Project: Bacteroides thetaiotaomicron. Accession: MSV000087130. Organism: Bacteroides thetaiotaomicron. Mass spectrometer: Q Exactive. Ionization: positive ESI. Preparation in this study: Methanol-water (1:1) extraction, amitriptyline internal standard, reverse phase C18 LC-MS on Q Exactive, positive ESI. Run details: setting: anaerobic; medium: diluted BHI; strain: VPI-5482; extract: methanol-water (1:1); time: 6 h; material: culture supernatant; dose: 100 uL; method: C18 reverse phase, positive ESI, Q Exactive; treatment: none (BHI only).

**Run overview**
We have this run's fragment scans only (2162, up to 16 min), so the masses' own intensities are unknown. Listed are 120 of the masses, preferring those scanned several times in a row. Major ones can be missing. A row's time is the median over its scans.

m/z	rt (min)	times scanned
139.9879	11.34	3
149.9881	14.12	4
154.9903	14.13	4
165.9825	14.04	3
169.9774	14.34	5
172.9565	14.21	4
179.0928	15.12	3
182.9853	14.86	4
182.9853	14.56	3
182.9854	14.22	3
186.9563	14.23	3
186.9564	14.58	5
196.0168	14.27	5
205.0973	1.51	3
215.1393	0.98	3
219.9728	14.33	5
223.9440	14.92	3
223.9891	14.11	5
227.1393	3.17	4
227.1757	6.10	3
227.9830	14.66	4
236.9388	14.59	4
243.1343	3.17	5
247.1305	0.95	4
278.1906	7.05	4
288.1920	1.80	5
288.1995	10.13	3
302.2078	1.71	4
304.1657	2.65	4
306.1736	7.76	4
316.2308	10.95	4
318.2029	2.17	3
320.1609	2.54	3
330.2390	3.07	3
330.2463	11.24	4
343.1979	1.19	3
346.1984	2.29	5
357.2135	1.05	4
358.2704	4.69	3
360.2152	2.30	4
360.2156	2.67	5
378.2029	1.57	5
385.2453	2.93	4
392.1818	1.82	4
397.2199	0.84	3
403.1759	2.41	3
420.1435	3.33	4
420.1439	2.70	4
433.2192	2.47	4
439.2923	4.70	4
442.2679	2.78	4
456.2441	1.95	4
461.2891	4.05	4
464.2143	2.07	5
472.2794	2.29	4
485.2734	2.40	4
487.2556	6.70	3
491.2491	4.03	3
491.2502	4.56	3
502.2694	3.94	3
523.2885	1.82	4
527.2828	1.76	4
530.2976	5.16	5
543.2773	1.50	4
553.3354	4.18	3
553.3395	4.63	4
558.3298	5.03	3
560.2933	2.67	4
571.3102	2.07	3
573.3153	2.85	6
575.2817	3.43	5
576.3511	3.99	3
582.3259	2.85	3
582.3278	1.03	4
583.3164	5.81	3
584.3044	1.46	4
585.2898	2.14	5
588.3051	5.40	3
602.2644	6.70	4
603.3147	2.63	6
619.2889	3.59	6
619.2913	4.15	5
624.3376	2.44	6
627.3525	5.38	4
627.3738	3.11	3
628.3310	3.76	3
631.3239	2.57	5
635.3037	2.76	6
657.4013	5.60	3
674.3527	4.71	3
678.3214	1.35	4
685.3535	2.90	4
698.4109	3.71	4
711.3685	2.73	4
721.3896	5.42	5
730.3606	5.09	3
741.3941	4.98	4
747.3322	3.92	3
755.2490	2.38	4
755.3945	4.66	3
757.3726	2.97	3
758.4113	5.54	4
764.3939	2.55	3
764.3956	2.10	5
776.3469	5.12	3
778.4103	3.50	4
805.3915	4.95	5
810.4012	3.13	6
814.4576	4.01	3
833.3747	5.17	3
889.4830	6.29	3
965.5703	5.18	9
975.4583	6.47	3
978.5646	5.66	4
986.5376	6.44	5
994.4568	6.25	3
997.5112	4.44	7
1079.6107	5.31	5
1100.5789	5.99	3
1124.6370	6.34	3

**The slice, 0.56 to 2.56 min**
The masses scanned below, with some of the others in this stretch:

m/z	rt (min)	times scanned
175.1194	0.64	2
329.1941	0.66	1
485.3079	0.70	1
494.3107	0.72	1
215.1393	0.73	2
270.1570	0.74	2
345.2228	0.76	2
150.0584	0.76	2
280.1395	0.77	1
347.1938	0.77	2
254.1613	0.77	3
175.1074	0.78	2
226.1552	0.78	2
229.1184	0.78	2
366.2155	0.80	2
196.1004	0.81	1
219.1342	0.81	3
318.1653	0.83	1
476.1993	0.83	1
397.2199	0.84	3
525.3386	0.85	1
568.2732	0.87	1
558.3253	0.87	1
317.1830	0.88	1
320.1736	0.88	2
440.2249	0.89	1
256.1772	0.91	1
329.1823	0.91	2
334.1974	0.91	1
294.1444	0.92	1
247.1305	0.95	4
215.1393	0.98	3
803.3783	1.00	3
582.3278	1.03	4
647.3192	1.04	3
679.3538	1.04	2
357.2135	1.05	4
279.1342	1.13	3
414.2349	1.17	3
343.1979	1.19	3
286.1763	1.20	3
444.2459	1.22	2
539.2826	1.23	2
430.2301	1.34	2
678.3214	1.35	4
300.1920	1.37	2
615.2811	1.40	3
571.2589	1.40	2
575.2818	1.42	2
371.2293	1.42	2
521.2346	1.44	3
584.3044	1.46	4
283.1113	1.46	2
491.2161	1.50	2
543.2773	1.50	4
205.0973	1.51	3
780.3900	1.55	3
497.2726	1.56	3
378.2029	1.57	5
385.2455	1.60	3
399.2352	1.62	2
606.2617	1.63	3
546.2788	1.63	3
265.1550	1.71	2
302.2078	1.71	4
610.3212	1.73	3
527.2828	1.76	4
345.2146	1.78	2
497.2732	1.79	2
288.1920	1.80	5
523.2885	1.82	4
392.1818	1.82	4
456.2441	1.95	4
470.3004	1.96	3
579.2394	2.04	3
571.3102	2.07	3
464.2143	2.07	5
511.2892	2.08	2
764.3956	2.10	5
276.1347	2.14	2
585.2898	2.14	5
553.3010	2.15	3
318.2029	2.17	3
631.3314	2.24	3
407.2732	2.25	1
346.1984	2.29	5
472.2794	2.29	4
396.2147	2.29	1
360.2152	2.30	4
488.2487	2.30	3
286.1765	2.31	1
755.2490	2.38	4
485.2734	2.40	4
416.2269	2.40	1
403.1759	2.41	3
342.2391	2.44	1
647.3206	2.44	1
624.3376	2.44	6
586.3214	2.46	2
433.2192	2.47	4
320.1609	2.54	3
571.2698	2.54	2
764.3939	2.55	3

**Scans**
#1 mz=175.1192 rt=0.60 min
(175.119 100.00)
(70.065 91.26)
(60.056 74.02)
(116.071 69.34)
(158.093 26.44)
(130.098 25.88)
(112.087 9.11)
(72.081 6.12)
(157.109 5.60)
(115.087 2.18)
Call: Putatively Arginine (C6H14N4O2, [M+H]+): N=C(N)NCCCC(N)C(=O)O.
Fragment ions:
- 70.065 C4H8N+
- 72.081 C4H10N+
- 112.087 C5H10N3+
- 115.087 C5H11N2O+
- 116.071 C5H10NO2+ (piece *CCCC(N)C(=O)O)
- 130.098 C5H12N3O+
- 157.109 C6H13N4O+
- 158.093 C6H12N3O2+
- 175.119 C6H15N4O2+ precursor

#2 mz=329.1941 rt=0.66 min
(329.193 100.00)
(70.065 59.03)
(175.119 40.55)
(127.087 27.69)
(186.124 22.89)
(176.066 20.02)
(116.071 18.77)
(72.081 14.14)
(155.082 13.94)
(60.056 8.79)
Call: C13H25N6O4+; most likely C13H24N6O4 as [M+H]+. No structure assigned.
Ranked candidates for C13H24N6O4 [M+H]+:
- 42% H-Gly-Pro-Arg-OH, NCC(=O)N1CCCC1C(=O)NC(CCCN=C(N)N)C(=O)O
- 4% prolylglycylarginine, NC(N)=NCCCC(NC(=O)CNC(=O)C1CCCN1)C(=O)O
- 54% none of these
Fragment ions:
- 70.065 C4H8N+
- 72.081 C4H10N+
- 116.071 C5H10NO2+
- 127.087 C6H11N2O+
- 155.082 C7H11N2O2+
- 175.119 C6H15N4O2+
- 176.066 C5H10N3O4+
- 186.124 C8H16N3O2+
- 329.193 C13H25N6O4+ precursor

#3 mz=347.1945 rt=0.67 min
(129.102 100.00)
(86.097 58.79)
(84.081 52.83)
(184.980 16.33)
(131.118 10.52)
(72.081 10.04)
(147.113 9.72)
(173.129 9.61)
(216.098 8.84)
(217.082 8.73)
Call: C14H27N4O6+; most likely C14H26N4O6 as [M+H]+. No structure assigned. Class: Polypeptides.
Fragment ions:
- 72.081 C4H10N+
- 84.081 C5H10N+
- 86.097 C5H12N+
- 129.102 C6H13N2O+
- 131.118 C6H15N2O+
- 147.113 C6H15N2O2+
- 173.129 C8H17N2O2+
- 216.098 C8H14N3O4+
- 217.082 C8H13N2O5+

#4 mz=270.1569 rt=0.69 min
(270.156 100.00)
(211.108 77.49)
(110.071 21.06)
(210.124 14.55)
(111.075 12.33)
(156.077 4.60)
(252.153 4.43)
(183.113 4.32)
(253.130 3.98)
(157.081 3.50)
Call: C11H20N5O3+; most likely C11H19N5O3 as [M+H]+. No structure assigned. Class: Carboxylic acids and derivatives.
Fragment ions:
- 110.071 C5H8N3+
- 156.077 C6H10N3O2+
- 183.113 C9H15N2O2+
- 210.124 C10H16N3O2+
- 211.108 C10H15N2O3+
- 253.130 C11H17N4O3+
- 270.156 C11H20N5O3+ precursor

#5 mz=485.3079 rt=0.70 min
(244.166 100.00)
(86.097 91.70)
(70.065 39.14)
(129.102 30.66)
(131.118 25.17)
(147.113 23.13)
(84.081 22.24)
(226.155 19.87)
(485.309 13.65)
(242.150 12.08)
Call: The ion is C22H41N6O6+. Class: Polypeptides.
Fragment ions:
- 70.065 C4H8N+
- 84.081 C5H10N+
- 86.097 C5H12N+
- 129.102 C6H13N2O+
- 131.118 C6H15N2O+
- 147.113 C6H15N2O2+
- 226.155 C11H20N3O2+
- 242.150 C11H20N3O3+
- 244.166 C11H22N3O3+
- 485.309 C22H41N6O6+ precursor

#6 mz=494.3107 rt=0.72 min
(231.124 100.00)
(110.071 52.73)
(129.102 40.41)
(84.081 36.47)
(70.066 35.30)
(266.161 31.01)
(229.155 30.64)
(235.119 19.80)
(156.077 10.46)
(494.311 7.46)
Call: C23H40N7O5+; most likely C23H39N7O5 as [M+H]+. No structure assigned. Class: Polypeptides.
Fragment ions:
- 70.066 C4H8N+
- 84.081 C5H10N+
- 110.071 C5H8N3+
- 129.102 C6H13N2O+
- 156.077 C6H10N3O2+
- 229.155 C11H21N2O3+
- 231.124 C12H15N4O+
- 235.119 C11H15N4O2+
- 266.161 C12H20N5O2+
- 494.311 C23H40N7O5+ precursor

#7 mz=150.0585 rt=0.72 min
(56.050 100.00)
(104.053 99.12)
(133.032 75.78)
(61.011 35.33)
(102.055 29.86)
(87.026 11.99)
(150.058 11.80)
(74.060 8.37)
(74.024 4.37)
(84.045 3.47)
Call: Methionine, C5H11NO2S, [M+H]+, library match (level 2). SMILES CSCCC(N)C(=O)O Stereochemistry is not determined. (Carboxylic acids and derivatives).
Fragment ions:
- 56.050 C3H6N+
- 61.011 C2H5S+
- 74.024 C2H4NO2+
- 74.060 C3H8NO+
- 84.045 C4H6NO+
- 87.026 C4H7S+
- 102.055 C4H8NO2+
- 104.053 C4H10NS+
- 133.032 C5H9O2S+
- 150.058 C5H12NO2S+ precursor

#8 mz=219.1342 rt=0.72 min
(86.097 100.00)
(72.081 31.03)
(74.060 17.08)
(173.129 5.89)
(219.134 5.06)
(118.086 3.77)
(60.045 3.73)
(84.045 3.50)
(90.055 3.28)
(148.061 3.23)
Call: Level 3: related to the [M+H]+ ion of gamma-Glutamyl-2-aminobutyric acid, CCC(NC(=O)CCC(N)C(=O)O)C(=O)O, with +H2 -O (-13.9793 Da). Ion C9H19N2O4+, neutral C9H18N2O4. Probably a carbonyl reduced to CH2; the site is not known. The link is tentative.
Fragment ions:
- 60.045 C2H6NO+
- 72.081 C4H10N+
- 74.060 C3H8NO+
- 84.045 C4H6NO+
- 86.097 C5H12N+
- 118.086 C5H12NO2+
- 173.129 C8H17N2O2+
- 219.134 C9H19N2O4+ precursor

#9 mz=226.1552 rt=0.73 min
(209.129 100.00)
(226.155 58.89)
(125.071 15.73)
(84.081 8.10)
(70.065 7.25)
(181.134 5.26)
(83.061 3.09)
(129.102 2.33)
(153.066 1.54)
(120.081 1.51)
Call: The ion is C11H20N3O2+.
Fragment ions:
- 70.065 C4H8N+
- 84.081 C5H10N+
- 125.071 C6H9N2O+
- 181.134 C10H17N2O+
- 209.129 C11H17N2O2+
- 226.155 C11H20N3O2+ precursor

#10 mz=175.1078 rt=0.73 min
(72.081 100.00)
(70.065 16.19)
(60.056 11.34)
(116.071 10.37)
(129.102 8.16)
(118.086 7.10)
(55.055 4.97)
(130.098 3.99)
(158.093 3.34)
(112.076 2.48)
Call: C7H15N2O3+; most likely C7H14N2O3 as [M+H]+. No structure assigned. Class: Carboxylic acids and derivatives.
Ranked candidates for C7H14N2O3 [M+H]+:
- 49% Gly-Val, CC(C)C(NC(=O)CN)C(=O)O
- 51% none of these
Fragment ions:
- 55.055 C4H7+
- 70.065 C4H8N+
- 72.081 C4H10N+
- 116.071 C5H10NO2+
- 118.086 C5H12NO2+
- 129.102 C6H13N2O+

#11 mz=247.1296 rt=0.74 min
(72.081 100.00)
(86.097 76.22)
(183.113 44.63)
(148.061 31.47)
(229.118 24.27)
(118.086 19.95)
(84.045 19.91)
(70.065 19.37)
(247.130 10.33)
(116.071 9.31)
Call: C10H19N2O5+; most likely C10H18N2O5 as [M+H]+. No structure assigned.
Ranked candidates for C10H18N2O5 [M+H]+:
- 42% H-glu-val-oh, CC(C)C(NC(=O)C(N)CCC(=O)O)C(=O)O
- 11% gamma-glutamylvaline, CC(C)C(NC(=O)CCC(N)C(=O)O)C(=O)O
- 47% none of these
Fragment ions:
- 70.065 C4H8N+
- 72.081 C4H10N+
- 84.045 C4H6NO+
- 86.097 C5H12N+
- 116.071 C5H10NO2+
- 118.086 C5H12NO2+
- 148.061 C5H10NO4+
- 183.113 C9H15N2O2+
- 229.118 C10H17N2O4+
- 247.130 C10H19N2O5+ precursor

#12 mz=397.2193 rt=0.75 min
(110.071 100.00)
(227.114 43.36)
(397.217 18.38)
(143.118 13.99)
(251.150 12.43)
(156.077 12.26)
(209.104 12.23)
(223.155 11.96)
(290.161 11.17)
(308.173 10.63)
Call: C17H29N6O5+; most likely C17H28N6O5 as [M+H]+. No structure assigned. Class: Polypeptides.
Ranked candidates for C17H28N6O5 [M+H]+:
- 12% CC(C)CC(NC(=O)CN)C(=O)NC(Cc1cnc[nH]1)C(=O)NC(C)C(=O)O (in silico)
- 10% CCC(C)C(NC(=O)CN)C(=O)NC(Cc1cnc[nH]1)C(=O)NC(C)C(=O)O (in silico)
- 78% none of these
Fragment ions:
- 110.071 C5H8N3+
- 143.118 C7H15N2O+
- 156.077 C6H10N3O2+
- 209.104 C9H13N4O2+
- 227.114 C9H15N4O3+
- 251.150 C12H19N4O2+
- 290.161 C14H20N5O2+
- 308.173 C14H22N5O3+
- 397.217 C17H29N6O5+ precursor

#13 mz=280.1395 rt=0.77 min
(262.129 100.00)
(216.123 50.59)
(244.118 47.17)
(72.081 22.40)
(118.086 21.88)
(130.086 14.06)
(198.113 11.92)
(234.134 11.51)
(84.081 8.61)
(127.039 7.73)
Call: Level 3: related to the [M+H]+ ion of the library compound, CC(C)(C)C(N)C(=O)OCC(=O)C(O)C(O)C(O)CO, with -CH2 (-14.0157 Da). Formula C11H21NO7, [M+H]+. The scaffold is a hypothesis.
Fragment ions:
- 72.081 C4H10N+
- 84.081 C5H10N+
- 118.086 C5H12NO2+
- 130.086 C6H12NO2+
- 198.113 C10H16NO3+
- 216.123 C10H18NO4+
- 234.134 C10H20NO5+
- 244.118 C11H18NO5+
- 262.129 C11H20NO6+

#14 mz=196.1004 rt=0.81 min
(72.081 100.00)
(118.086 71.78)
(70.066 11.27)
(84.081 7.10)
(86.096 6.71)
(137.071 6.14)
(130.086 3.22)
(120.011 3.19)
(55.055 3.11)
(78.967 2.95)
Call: Formula C7H17NO3S ([M+H]+), rings plus double bonds: 0. No structure assigned.
Fragment ions:
- 70.066 C4H8N+
- 72.081 C4H10N+
- 84.081 C5H10N+
- 86.096 C5H12N+
- 118.086 C5H12NO2+

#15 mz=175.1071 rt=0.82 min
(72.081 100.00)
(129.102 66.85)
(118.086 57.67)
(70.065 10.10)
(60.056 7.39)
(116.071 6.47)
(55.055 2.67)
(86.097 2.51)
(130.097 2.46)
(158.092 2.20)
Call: Putatively Gly-Val (C7H14N2O3, [M+H]+): NCC(O)=NC(C(=O)O)C(C)C Ambiguous: CC(CC(N)=O)NC(C)C(=O)O fits too.
Fragment ions:
- 55.055 C4H7+
- 70.065 C4H8N+
- 72.081 C4H10N+
- 116.071 C5H10NO2+
- 118.086 C5H12NO2+
- 129.102 C6H13N2O+

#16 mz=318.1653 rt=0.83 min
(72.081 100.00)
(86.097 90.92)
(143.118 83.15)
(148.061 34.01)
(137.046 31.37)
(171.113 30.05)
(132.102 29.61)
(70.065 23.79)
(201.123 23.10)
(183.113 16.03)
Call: C13H24N3O6+; most likely C13H23N3O6 as [M+H]+. No structure assigned. Class: Polypeptides.
Ranked candidates for C13H23N3O6 [M+H]+:
- 22% Val-Ala-Glu, CC(NC(=O)C(N)C(C)C)C(=O)NC(CCC(=O)O)C(=O)O
- 78% none of these
Fragment ions:
- 70.065 C4H8N+
- 72.081 C4H10N+
- 86.097 C5H12N+
- 132.102 C6H14NO2+
- 143.118 C7H15N2O+
- 148.061 C5H10NO4+
- 171.113 C8H15N2O2+
- 183.113 C9H15N2O2+
- 201.123 C9H17N2O3+

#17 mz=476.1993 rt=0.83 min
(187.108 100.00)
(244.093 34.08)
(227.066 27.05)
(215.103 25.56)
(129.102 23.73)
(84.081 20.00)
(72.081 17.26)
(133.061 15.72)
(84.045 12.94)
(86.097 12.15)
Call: C18H30N5O10+; most likely C18H29N5O10 as [M+H]+. No structure assigned. Class: Polypeptides.
Ranked candidates for C18H29N5O10 [M+H]+:
- 20% CC(C)C(NC(=O)C(N)CC(=O)O)C(=O)NC(CCC(=O)O)C(=O)NC(CC(N)=O)C(=O)O (in silico)
- 80% none of these
Fragment ions:
- 72.081 C4H10N+
- 84.045 C4H6NO+
- 84.081 C5H10N+
- 86.097 C5H12N+
- 129.102 C6H13N2O+
- 133.061 C4H9N2O3+
- 187.108 C8H15N2O3+
- 215.103 C9H15N2O4+
- 227.066 C9H11N2O5+
- 244.093 C9H14N3O5+

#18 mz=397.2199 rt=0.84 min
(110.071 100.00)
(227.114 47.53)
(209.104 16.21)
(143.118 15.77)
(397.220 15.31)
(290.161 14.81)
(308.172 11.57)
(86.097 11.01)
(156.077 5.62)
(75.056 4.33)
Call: C17H29N6O5+; most likely C17H28N6O5 as [M+H]+. No structure assigned. Class: Polypeptides.
Ranked candidates for C17H28N6O5 [M+H]+:
- 12% CC(C)CC(NC(=O)CN)C(=O)NC(Cc1cnc[nH]1)C(=O)NC(C)C(=O)O (in silico)
- 10% CCC(C)C(NC(=O)CN)C(=O)NC(Cc1cnc[nH]1)C(=O)NC(C)C(=O)O (in silico)
- 78% none of these
Fragment ions:
- 75.056 C2H7N2O+
- 86.097 C5H12N+
- 110.071 C5H8N3+
- 143.118 C7H15N2O+
- 156.077 C6H10N3O2+
- 209.104 C9H13N4O2+
- 227.114 C9H15N4O3+
- 290.161 C14H20N5O2+
- 308.172 C14H22N5O3+
- 397.220 C17H29N6O5+ precursor

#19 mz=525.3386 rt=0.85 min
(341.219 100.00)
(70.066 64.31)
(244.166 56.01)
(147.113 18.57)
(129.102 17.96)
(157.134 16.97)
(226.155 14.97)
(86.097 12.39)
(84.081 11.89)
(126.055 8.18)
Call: C25H45N6O6+; most likely C25H44N6O6 as [M+H]+. No structure assigned. Class: Polypeptides.
Ranked candidates for C25H44N6O6 [M+H]+:
- 15% CCC(C)C(NC(=O)C(C)N)C(=O)N1CCCC1C(=O)N1CCCC1C(=O)NC(CCCCN)C(=O)O (in silico)
- 9% CC(C)CC(NC(=O)C(C)N)C(=O)N1CCCC1C(=O)N1CCCC1C(=O)NC(CCCCN)C(=O)O (in silico)
- 76% none of these
Fragment ions:
- 70.066 C4H8N+
- 84.081 C5H10N+
- 86.097 C5H12N+
- 126.055 C6H8NO2+
- 129.102 C6H13N2O+
- 147.113 C6H15N2O2+
- 157.134 C8H17N2O+
- 226.155 C11H20N3O2+
- 244.166 C11H22N3O3+
- 341.219 C16H29N4O4+

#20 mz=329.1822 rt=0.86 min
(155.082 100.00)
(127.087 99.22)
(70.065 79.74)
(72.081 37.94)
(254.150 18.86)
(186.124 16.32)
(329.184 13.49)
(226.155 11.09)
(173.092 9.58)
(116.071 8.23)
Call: C14H25N4O5+; most likely C14H24N4O5 as [M+H]+. No structure assigned. Class: Polypeptides.
Ranked candidates for C14H24N4O5 [M+H]+:
- 20% CC(C)C(NC(=O)C1CCCN1C(=O)CN)C(=O)NCC(=O)O (in silico)
- 80% none of these
Fragment ions:
- 70.065 C4H8N+
- 72.081 C4H10N+
- 116.071 C5H10NO2+
- 127.087 C6H11N2O+
- 155.082 C7H11N2O2+
- 173.092 C7H13N2O3+
- 186.124 C8H16N3O2+
- 226.155 C11H20N3O2+
- 254.150 C12H20N3O3+
- 329.184 C14H25N4O5+ precursor

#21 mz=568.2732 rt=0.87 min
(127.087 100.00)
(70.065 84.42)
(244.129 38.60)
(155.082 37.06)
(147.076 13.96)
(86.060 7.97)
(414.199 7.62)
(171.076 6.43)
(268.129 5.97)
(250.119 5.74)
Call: C24H38N7O9+; most likely C24H37N7O9 as [M+H]+. No structure assigned.
Ranked candidates for C24H37N7O9 [M+H]+:
- 18% CC(NC(=O)C1CCCN1C(=O)CNC(=O)C1CC(O)CN1C(=O)C1CCCN1C(=O)CN)C(=O)NCC(=O)O (in silico)
- 82% none of these
Fragment ions:
- 70.065 C4H8N+
- 86.060 C4H8NO+
- 127.087 C6H11N2O+
- 147.076 C5H11N2O3+
- 155.082 C7H11N2O2+
- 171.076 C7H11N2O3+
- 244.129 C10H18N3O4+
- 250.119 C12H16N3O3+
- 268.129 C12H18N3O4+
- 414.199 C17H28N5O7+

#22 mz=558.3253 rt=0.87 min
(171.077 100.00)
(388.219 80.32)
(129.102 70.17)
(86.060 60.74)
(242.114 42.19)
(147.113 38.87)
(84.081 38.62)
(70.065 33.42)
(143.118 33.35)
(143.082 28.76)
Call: C24H44N7O8+; most likely C24H43N7O8 as [M+H]+. No structure assigned. Class: Carboxylic acids and derivatives.
Fragment ions:
- 70.065 C4H8N+
- 84.081 C5H10N+
- 86.060 C4H8NO+
- 129.102 C6H13N2O+
- 143.082 C6H11N2O2+
- 143.118 C7H15N2O+
- 147.113 C6H15N2O2+
- 171.077 C7H11N2O3+
- 242.114 C10H16N3O4+
- 388.219 C16H30N5O6+

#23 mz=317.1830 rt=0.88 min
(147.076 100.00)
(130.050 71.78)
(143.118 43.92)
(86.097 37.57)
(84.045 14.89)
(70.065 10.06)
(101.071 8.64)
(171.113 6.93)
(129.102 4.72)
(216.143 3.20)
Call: C13H25N4O5+; most likely C13H24N4O5 as [M+H]+. No structure assigned.
Ranked candidates for C13H24N4O5 [M+H]+:
- 17% Gly-Leu-Gln, CC(C)CC(NC(=O)CN)C(=O)NC(CCC(N)=O)C(=O)O
- 12% Gly-Ile-Gln, CCC(C)C(NC(=O)CN)C(=O)NC(CCC(N)=O)C(=O)O
- 71% none of these
Fragment ions:
- 70.065 C4H8N+
- 84.045 C4H6NO+
- 86.097 C5H12N+
- 101.071 C4H9N2O+
- 129.102 C6H13N2O+
- 130.050 C5H8NO3+
- 143.118 C7H15N2O+
- 147.076 C5H11N2O3+
- 171.113 C8H15N2O2+

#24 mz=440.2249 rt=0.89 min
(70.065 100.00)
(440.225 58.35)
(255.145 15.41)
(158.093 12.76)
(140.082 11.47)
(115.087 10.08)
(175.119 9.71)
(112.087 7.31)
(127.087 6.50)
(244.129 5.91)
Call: C18H30N7O6+; most likely C18H29N7O6 as [M+H]+. No structure assigned. Class: Polypeptides.
Ranked candidates for C18H29N7O6 [M+H]+:
- 16% N=C(N)NCCCC(NC(=O)C1CCCN1C(=O)CNC(=O)C1CCC(=O)N1)C(=O)O (in silico)
- 84% none of these
Fragment ions:
- 70.065 C4H8N+
- 112.087 C5H10N3+
- 115.087 C5H11N2O+
- 127.087 C6H11N2O+
- 140.082 C6H10N3O+
- 158.093 C6H12N3O2+
- 175.119 C6H15N4O2+
- 244.129 C10H18N3O4+
- 255.145 C11H19N4O3+
- 440.225 C18H30N7O6+ precursor

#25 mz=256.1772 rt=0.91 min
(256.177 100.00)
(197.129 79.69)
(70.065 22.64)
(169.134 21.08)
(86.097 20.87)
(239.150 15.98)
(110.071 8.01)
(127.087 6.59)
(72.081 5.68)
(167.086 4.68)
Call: C11H22N5O2+; most likely C11H21N5O2 as [M+H]+. No structure assigned. Class: Carboxylic acids and derivatives.
Ranked candidates for C11H21N5O2 [M+H]+:
- 18% CC(C)C1NC(=O)C(CCCNC(=N)N)NC1=O (in silico)
- 82% none of these
Fragment ions:
- 70.065 C4H8N+
- 72.081 C4H10N+
- 86.097 C5H12N+
- 110.071 C5H8N3+
- 127.087 C6H11N2O+
- 169.134 C9H17N2O+
- 197.129 C10H17N2O2+
- 239.150 C11H19N4O2+
- 256.177 C11H22N5O2+ precursor

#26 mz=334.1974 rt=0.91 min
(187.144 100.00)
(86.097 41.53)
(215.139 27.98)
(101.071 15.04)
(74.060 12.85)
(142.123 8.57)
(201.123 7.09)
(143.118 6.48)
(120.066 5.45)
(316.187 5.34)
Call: C14H28N3O6+; most likely C14H27N3O6 as [M+H]+. No structure assigned. Class: Polypeptides.
Ranked candidates for C14H27N3O6 [M+H]+:
- 19% Thr-Leu-Thr, CC(C)CC(NC(=O)C(N)C(C)O)C(=O)NC(C(=O)O)C(C)O
- 11% Thr-Ile-Thr, CCC(C)C(NC(=O)C(N)C(C)O)C(=O)NC(C(=O)O)C(C)O
- 70% none of these
Fragment ions:
- 74.060 C3H8NO+
- 86.097 C5H12N+
- 101.071 C4H9N2O+
- 120.066 C4H10NO3+
- 142.123 C8H16NO+
- 143.118 C7H15N2O+
- 187.144 C9H19N2O2+
- 201.123 C9H17N2O3+
- 215.139 C10H19N2O3+
- 316.187 C14H26N3O5+

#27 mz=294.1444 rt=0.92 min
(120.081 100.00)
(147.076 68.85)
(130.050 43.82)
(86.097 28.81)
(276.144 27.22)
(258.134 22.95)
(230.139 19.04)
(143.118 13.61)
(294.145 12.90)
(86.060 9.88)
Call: C14H19N3O4, [M+H]+: Phe-Gln or an isomer (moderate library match). NC(=O)CCC(NC(=O)C(N)Cc1ccccc1)C(=O)O.
Fragment ions:
- 86.097 C5H12N+
- 120.081 C8H10N+
- 130.050 C5H8NO3+
- 147.076 C5H11N2O3+
- 294.145 C14H20N3O4+ precursor

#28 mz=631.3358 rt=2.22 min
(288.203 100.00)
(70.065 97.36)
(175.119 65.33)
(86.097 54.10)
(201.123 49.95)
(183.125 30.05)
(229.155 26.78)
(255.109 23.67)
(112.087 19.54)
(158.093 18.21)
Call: Fragments with one fitting formula: 158.093 C6H12N3O2+, 112.087 C5H10N3+, 86.097 C5H12N+, 70.065 C4H8N+. Possible markers: 86.097 (leucine or isoleucine immonium), 70.065 (proline immonium). Formula: undetermined. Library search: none.

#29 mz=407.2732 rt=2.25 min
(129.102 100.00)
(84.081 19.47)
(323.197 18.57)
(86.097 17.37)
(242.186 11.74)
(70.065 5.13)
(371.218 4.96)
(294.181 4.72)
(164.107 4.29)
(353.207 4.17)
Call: Fragments with one fitting formula: 129.102 C6H13N2O+, 86.097 C5H12N+, 84.081 C5H10N+, 70.065 C4H8N+. Possible markers: 86.097 (leucine or isoleucine immonium), 84.081 (lysine or pipecolate immonium). Formula: undetermined. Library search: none.

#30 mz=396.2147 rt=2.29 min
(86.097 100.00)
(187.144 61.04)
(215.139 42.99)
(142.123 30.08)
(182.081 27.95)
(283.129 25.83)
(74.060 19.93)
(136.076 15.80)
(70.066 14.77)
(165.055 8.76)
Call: C19H30N3O6+; most likely C19H29N3O6 as [M+H]+. No structure assigned. Class: Polypeptides.
Ranked candidates for C19H29N3O6 [M+H]+:
- 27% Thr-Leu-Tyr, CC(C)CC(NC(=O)C(N)C(C)O)C(=O)NC(Cc1ccc(O)cc1)C(=O)O
- 11% Thr-Ile-Tyr, CCC(C)C(NC(=O)C(N)C(C)O)C(=O)NC(Cc1ccc(O)cc1)C(=O)O
- 62% none of these
Fragment ions:
- 70.066 C4H8N+
- 74.060 C3H8NO+
- 86.097 C5H12N+
- 136.076 C8H10NO+
- 142.123 C8H16NO+
- 165.055 C9H9O3+
- 182.081 C9H12NO3+
- 187.144 C9H19N2O2+
- 215.139 C10H19N2O3+
- 283.129 C13H19N2O5+

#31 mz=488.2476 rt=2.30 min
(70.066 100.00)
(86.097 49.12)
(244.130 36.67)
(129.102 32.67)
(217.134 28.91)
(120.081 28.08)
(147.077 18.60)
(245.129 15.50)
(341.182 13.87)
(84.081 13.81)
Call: Fragments with one fitting formula: 147.077 C5H11N2O3+, 129.102 C6H13N2O+, 120.081 C8H10N+, 86.097 C5H12N+, 84.081 C5H10N+, 70.066 C4H8N+. Possible markers: 120.081 (phenylalanine immonium), 86.097 (leucine or isoleucine immonium), 70.066 (proline immonium). Formula: undetermined. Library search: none.

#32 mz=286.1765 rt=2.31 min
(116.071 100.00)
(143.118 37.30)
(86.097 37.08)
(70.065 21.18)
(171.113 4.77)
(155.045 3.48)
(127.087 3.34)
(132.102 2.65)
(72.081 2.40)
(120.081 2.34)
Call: [M+H]+ of C13H23N3O4; a weak lead is Ala-Val-Pro, CC(N)C(=O)NC(C(=O)N1CCCC1C(=O)O)C(C)C or something close to it. Class: Carboxylic acids and derivatives.
Fragment ions:
- 70.065 C4H8N+
- 86.097 C5H12N+
- 116.071 C5H10NO2+
- 143.118 C7H15N2O+
- 171.113 C8H15N2O2+

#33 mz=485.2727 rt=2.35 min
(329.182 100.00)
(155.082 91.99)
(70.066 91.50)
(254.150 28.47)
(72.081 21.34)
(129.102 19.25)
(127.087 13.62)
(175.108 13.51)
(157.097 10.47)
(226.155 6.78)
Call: C21H37N6O7+; most likely C21H36N6O7 as [M+H]+. No structure assigned. Class: Polypeptides. This scan alone may not settle the call.
Fragment ions:
- 70.066 C4H8N+
- 72.081 C4H10N+
- 127.087 C6H11N2O+
- 129.102 C6H13N2O+
- 155.082 C7H11N2O2+
- 157.097 C7H13N2O2+
- 175.108 C7H15N2O3+
- 226.155 C11H20N3O2+
- 254.150 C12H20N3O3+
- 329.182 C14H25N4O5+

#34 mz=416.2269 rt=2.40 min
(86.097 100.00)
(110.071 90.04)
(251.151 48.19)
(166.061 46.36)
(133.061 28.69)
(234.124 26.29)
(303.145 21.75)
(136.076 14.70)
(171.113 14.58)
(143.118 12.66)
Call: Fragments with one fitting formula: 171.113 C8H15N2O2+, 143.118 C7H15N2O+, 136.076 C8H10NO+, 110.071 C5H8N3+, 86.097 C5H12N+. Possible markers: 110.071 (histidine immonium), 86.097 (leucine or isoleucine immonium). Formula: undetermined. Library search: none.

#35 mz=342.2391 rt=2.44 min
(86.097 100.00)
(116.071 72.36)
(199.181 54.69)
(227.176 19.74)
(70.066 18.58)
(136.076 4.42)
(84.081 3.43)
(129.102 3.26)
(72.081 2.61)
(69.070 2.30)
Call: [M+H]+ of C17H31N3O4; a weak lead is Ile-Ile-Pro, CCC(C)C(N)C(=O)NC(C(=O)N1CCCC1C(=O)O)C(C)CC or something close to it. Class: Carboxylic acids and derivatives.
Ranked candidates for C17H31N3O4 [M+H]+:
- 25% Ile-Ile-Pro, CCC(C)C(N)C(=O)NC(C(=O)N1CCCC1C(=O)O)C(C)CC
- 8% Ile-Leu-Pro, CCC(C)C(N)C(=O)NC(CC(C)C)C(=O)N1CCCC1C(=O)O
- 5% Leu-Ile-Pro, CCC(C)C(NC(=O)C(N)CC(C)C)C(=O)N1CCCC1C(=O)O
- 5% Leu-Leu-Pro, CC(C)CC(N)C(=O)NC(CC(C)C)C(=O)N1CCCC1C(=O)O
- 57% none of these
Fragment ions:
- 70.066 C4H8N+
- 86.097 C5H12N+
- 116.071 C5H10NO2+
- 136.076 C8H10NO+
- 199.181 C11H23N2O+
- 227.176 C12H23N2O2+

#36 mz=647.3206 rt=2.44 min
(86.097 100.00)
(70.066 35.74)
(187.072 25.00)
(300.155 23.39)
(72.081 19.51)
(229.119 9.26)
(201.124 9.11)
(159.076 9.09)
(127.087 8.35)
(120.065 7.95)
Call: Fragments with one fitting formula: 159.076 C6H11N2O3+, 127.087 C6H11N2O+, 120.065 C4H10NO3+, 86.097 C5H12N+, 72.081 C4H10N+, 70.066 C4H8N+. Possible markers: 86.097 (leucine or isoleucine immonium), 70.066 (proline immonium). Formula: undetermined. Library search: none.

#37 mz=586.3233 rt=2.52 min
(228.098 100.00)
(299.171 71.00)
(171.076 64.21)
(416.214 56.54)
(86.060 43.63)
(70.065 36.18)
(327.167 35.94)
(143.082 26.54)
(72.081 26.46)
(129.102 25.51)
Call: Fragments with one fitting formula: 171.076 C7H11N2O3+, 143.082 C6H11N2O2+, 129.102 C6H13N2O+, 86.060 C4H8NO+, 72.081 C4H10N+, 70.065 C4H8N+. Possible markers: 70.065 (proline immonium). Formula: undetermined. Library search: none.

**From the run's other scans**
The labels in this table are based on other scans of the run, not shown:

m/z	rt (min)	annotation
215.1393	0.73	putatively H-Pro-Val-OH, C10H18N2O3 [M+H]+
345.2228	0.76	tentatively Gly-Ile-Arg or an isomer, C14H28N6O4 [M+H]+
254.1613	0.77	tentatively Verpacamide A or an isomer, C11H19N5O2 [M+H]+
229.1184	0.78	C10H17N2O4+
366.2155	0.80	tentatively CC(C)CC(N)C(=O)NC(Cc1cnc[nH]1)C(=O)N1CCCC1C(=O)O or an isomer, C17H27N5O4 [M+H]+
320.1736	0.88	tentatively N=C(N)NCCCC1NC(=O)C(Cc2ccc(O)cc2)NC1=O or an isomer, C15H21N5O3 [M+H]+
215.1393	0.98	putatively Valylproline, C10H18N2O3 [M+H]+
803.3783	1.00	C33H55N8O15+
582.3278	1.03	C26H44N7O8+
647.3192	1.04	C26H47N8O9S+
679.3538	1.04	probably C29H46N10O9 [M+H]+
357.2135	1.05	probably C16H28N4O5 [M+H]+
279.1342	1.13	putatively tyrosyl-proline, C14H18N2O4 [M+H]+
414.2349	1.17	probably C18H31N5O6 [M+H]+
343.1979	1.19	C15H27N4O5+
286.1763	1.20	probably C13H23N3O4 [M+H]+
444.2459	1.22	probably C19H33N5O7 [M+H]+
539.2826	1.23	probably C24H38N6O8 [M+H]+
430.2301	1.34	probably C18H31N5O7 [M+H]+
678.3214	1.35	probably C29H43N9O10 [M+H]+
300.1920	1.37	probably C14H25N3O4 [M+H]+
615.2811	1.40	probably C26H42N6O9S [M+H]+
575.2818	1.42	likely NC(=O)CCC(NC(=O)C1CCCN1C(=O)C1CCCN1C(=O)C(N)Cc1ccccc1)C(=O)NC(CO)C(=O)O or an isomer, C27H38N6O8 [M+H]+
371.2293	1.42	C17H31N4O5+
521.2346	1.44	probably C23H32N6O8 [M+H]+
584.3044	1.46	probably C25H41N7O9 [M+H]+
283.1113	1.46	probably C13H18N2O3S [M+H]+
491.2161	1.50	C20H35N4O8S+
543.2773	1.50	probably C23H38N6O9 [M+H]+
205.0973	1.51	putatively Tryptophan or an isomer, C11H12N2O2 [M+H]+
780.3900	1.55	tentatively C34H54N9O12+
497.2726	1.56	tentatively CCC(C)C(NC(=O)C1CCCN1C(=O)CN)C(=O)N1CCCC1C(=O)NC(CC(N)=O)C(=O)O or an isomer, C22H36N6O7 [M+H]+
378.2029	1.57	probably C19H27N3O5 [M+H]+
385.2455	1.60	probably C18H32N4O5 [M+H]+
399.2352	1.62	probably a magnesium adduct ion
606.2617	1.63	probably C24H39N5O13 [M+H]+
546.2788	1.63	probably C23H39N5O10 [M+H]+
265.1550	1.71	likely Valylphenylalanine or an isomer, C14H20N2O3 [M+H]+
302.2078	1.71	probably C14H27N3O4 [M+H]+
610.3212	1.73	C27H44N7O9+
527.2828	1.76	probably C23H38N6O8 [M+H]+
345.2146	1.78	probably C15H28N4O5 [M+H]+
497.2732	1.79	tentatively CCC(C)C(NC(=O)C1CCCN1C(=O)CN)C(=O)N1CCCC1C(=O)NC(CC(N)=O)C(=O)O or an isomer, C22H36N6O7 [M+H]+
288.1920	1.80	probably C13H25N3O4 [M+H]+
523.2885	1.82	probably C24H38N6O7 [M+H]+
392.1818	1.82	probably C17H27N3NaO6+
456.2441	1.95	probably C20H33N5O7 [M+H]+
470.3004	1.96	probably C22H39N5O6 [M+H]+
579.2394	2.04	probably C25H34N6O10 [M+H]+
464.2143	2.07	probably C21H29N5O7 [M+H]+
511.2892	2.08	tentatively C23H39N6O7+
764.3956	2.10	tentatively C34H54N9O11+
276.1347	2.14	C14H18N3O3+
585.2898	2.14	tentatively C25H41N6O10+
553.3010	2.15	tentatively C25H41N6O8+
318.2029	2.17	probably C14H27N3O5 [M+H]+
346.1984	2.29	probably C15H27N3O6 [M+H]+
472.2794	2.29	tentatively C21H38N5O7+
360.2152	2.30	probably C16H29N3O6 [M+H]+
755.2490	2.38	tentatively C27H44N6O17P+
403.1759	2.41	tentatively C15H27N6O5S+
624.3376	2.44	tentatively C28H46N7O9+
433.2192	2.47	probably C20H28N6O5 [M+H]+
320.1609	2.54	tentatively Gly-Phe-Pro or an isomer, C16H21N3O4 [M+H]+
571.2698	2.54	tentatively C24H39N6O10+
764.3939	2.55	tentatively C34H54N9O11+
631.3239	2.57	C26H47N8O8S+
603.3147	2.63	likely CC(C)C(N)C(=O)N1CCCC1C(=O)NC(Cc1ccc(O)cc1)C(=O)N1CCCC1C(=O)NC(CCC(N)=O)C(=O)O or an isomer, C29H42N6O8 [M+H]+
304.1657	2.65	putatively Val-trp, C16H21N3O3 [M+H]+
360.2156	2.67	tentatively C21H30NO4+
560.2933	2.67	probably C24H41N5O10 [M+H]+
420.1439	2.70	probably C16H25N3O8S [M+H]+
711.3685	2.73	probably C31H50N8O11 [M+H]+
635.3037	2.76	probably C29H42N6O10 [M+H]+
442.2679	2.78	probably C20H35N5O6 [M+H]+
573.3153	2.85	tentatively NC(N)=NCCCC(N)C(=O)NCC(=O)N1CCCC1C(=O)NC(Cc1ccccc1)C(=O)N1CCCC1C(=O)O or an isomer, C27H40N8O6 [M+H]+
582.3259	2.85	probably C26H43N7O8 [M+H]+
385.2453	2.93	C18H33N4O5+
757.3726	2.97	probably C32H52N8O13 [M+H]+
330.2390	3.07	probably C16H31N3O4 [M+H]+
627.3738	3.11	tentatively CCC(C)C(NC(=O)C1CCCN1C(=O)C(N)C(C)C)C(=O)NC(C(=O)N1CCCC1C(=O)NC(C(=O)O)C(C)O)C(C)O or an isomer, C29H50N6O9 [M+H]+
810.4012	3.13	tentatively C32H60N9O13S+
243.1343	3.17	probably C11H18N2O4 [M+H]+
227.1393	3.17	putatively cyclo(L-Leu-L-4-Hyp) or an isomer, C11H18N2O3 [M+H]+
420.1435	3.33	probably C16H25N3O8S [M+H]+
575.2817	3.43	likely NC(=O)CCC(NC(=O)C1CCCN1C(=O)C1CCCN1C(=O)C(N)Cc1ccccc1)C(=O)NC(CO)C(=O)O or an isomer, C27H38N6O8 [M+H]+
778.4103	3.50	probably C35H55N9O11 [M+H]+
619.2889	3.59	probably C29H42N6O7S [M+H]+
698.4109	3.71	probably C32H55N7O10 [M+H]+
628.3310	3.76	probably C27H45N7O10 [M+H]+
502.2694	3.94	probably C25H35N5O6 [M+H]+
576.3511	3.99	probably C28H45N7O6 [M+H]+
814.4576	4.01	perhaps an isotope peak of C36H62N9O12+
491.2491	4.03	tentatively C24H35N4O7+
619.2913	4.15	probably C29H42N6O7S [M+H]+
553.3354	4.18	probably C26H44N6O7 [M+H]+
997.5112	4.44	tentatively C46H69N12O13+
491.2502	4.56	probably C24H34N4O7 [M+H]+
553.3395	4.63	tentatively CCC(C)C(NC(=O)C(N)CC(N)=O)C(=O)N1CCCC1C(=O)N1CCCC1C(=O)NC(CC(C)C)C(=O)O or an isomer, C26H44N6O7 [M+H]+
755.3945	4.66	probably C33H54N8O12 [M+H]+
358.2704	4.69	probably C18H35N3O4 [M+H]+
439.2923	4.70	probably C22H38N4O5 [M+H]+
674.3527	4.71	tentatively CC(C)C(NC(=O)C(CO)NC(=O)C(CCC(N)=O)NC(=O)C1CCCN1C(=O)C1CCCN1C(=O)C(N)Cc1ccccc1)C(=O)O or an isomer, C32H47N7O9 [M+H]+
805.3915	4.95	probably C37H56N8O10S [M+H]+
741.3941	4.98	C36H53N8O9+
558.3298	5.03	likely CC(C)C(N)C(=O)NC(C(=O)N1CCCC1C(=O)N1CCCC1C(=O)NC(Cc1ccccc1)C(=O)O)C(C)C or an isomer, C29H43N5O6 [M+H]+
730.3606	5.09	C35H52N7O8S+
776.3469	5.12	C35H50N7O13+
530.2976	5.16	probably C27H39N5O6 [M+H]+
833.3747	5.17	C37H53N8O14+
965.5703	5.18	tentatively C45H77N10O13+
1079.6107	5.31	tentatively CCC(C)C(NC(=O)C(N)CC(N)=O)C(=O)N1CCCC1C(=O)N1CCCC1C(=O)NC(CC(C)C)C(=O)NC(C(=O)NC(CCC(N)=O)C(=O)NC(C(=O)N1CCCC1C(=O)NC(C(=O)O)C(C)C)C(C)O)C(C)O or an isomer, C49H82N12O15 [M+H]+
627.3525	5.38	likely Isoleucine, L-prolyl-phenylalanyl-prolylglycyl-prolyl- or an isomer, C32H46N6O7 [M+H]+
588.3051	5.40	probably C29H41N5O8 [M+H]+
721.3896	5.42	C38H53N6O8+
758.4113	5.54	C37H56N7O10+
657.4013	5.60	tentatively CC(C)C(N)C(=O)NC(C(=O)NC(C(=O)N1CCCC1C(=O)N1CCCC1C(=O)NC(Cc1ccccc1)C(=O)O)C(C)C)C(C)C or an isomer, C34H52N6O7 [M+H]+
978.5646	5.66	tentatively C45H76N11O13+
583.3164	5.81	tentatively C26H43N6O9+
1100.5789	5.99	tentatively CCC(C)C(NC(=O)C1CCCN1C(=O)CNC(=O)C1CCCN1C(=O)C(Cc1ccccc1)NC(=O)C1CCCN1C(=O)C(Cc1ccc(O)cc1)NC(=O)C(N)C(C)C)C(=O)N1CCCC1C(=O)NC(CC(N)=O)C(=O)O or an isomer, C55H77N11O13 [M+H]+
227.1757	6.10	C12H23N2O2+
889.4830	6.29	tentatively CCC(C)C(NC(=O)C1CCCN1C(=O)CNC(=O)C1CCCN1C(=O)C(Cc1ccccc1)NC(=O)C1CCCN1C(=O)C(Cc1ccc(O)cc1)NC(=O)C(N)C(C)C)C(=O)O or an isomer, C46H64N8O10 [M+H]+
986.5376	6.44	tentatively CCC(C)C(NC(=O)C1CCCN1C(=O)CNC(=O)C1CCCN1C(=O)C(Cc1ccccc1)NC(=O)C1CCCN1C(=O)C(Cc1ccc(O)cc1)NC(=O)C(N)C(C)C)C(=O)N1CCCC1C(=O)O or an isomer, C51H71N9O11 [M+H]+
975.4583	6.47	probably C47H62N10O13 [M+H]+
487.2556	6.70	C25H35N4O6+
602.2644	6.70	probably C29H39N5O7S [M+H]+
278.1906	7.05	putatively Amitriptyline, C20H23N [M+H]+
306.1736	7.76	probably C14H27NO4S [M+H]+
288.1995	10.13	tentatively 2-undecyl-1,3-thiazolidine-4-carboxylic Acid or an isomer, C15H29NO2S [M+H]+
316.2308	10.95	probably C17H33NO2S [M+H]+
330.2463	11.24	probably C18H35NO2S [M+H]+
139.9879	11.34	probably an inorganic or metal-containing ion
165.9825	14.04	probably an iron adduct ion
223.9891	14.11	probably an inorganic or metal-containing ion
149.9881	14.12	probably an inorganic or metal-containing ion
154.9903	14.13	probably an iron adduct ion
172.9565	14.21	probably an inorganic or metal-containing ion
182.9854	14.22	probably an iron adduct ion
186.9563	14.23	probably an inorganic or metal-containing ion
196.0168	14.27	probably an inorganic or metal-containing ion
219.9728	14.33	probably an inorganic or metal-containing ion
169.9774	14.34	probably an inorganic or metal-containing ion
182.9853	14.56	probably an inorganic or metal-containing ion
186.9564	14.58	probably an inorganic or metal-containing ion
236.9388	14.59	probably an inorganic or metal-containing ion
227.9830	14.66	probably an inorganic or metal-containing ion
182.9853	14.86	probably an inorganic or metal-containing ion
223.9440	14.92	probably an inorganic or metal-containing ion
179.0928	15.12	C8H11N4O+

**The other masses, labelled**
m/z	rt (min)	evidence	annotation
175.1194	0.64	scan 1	putatively Arginine, C6H14N4O2 [M+H]+
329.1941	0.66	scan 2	probably C13H24N6O4 [M+H]+
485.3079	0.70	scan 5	C22H41N6O6+
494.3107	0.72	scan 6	probably C23H39N7O5 [M+H]+
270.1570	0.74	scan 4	probably C11H19N5O3 [M+H]+
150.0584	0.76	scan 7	putatively Methionine, C5H11NO2S [M+H]+
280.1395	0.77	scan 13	probably C11H21NO7 [M+H]+
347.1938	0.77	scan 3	probably C14H26N4O6 [M+H]+
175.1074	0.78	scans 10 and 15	putatively Gly-Val or an isomer, C7H14N2O3 [M+H]+
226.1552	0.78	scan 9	C11H20N3O2+
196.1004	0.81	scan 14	probably C7H17NO3S [M+H]+
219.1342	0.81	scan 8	probably C9H18N2O4 [M+H]+
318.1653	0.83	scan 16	probably C13H23N3O6 [M+H]+
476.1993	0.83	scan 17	probably C18H29N5O10 [M+H]+
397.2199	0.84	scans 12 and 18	probably C17H28N6O5 [M+H]+
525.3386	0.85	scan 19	probably C25H44N6O6 [M+H]+
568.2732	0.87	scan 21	probably C24H37N7O9 [M+H]+
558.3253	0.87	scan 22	probably C24H43N7O8 [M+H]+
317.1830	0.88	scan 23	probably C13H24N4O5 [M+H]+
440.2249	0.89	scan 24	probably C18H29N7O6 [M+H]+
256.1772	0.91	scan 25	probably C11H21N5O2 [M+H]+
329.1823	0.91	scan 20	probably C14H24N4O5 [M+H]+
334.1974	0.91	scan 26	probably C14H27N3O6 [M+H]+
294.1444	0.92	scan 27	tentatively Phe-Gln or an isomer, C14H19N3O4 [M+H]+
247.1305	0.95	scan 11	probably C10H18N2O5 [M+H]+
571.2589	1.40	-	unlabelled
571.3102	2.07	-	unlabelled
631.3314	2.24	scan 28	unlabelled
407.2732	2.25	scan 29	unlabelled
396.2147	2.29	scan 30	probably C19H29N3O6 [M+H]+
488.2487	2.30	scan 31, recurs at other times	unlabelled (perhaps background, or a peak's tail)
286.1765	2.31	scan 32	tentatively Ala-Val-Pro or an isomer, C13H23N3O4 [M+H]+
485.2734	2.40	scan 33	probably C21H36N6O7 [M+H]+
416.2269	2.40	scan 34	unlabelled
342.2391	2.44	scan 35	tentatively Ile-Ile-Pro or an isomer, C17H31N3O4 [M+H]+
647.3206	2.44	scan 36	unlabelled
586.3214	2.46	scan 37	unlabelled
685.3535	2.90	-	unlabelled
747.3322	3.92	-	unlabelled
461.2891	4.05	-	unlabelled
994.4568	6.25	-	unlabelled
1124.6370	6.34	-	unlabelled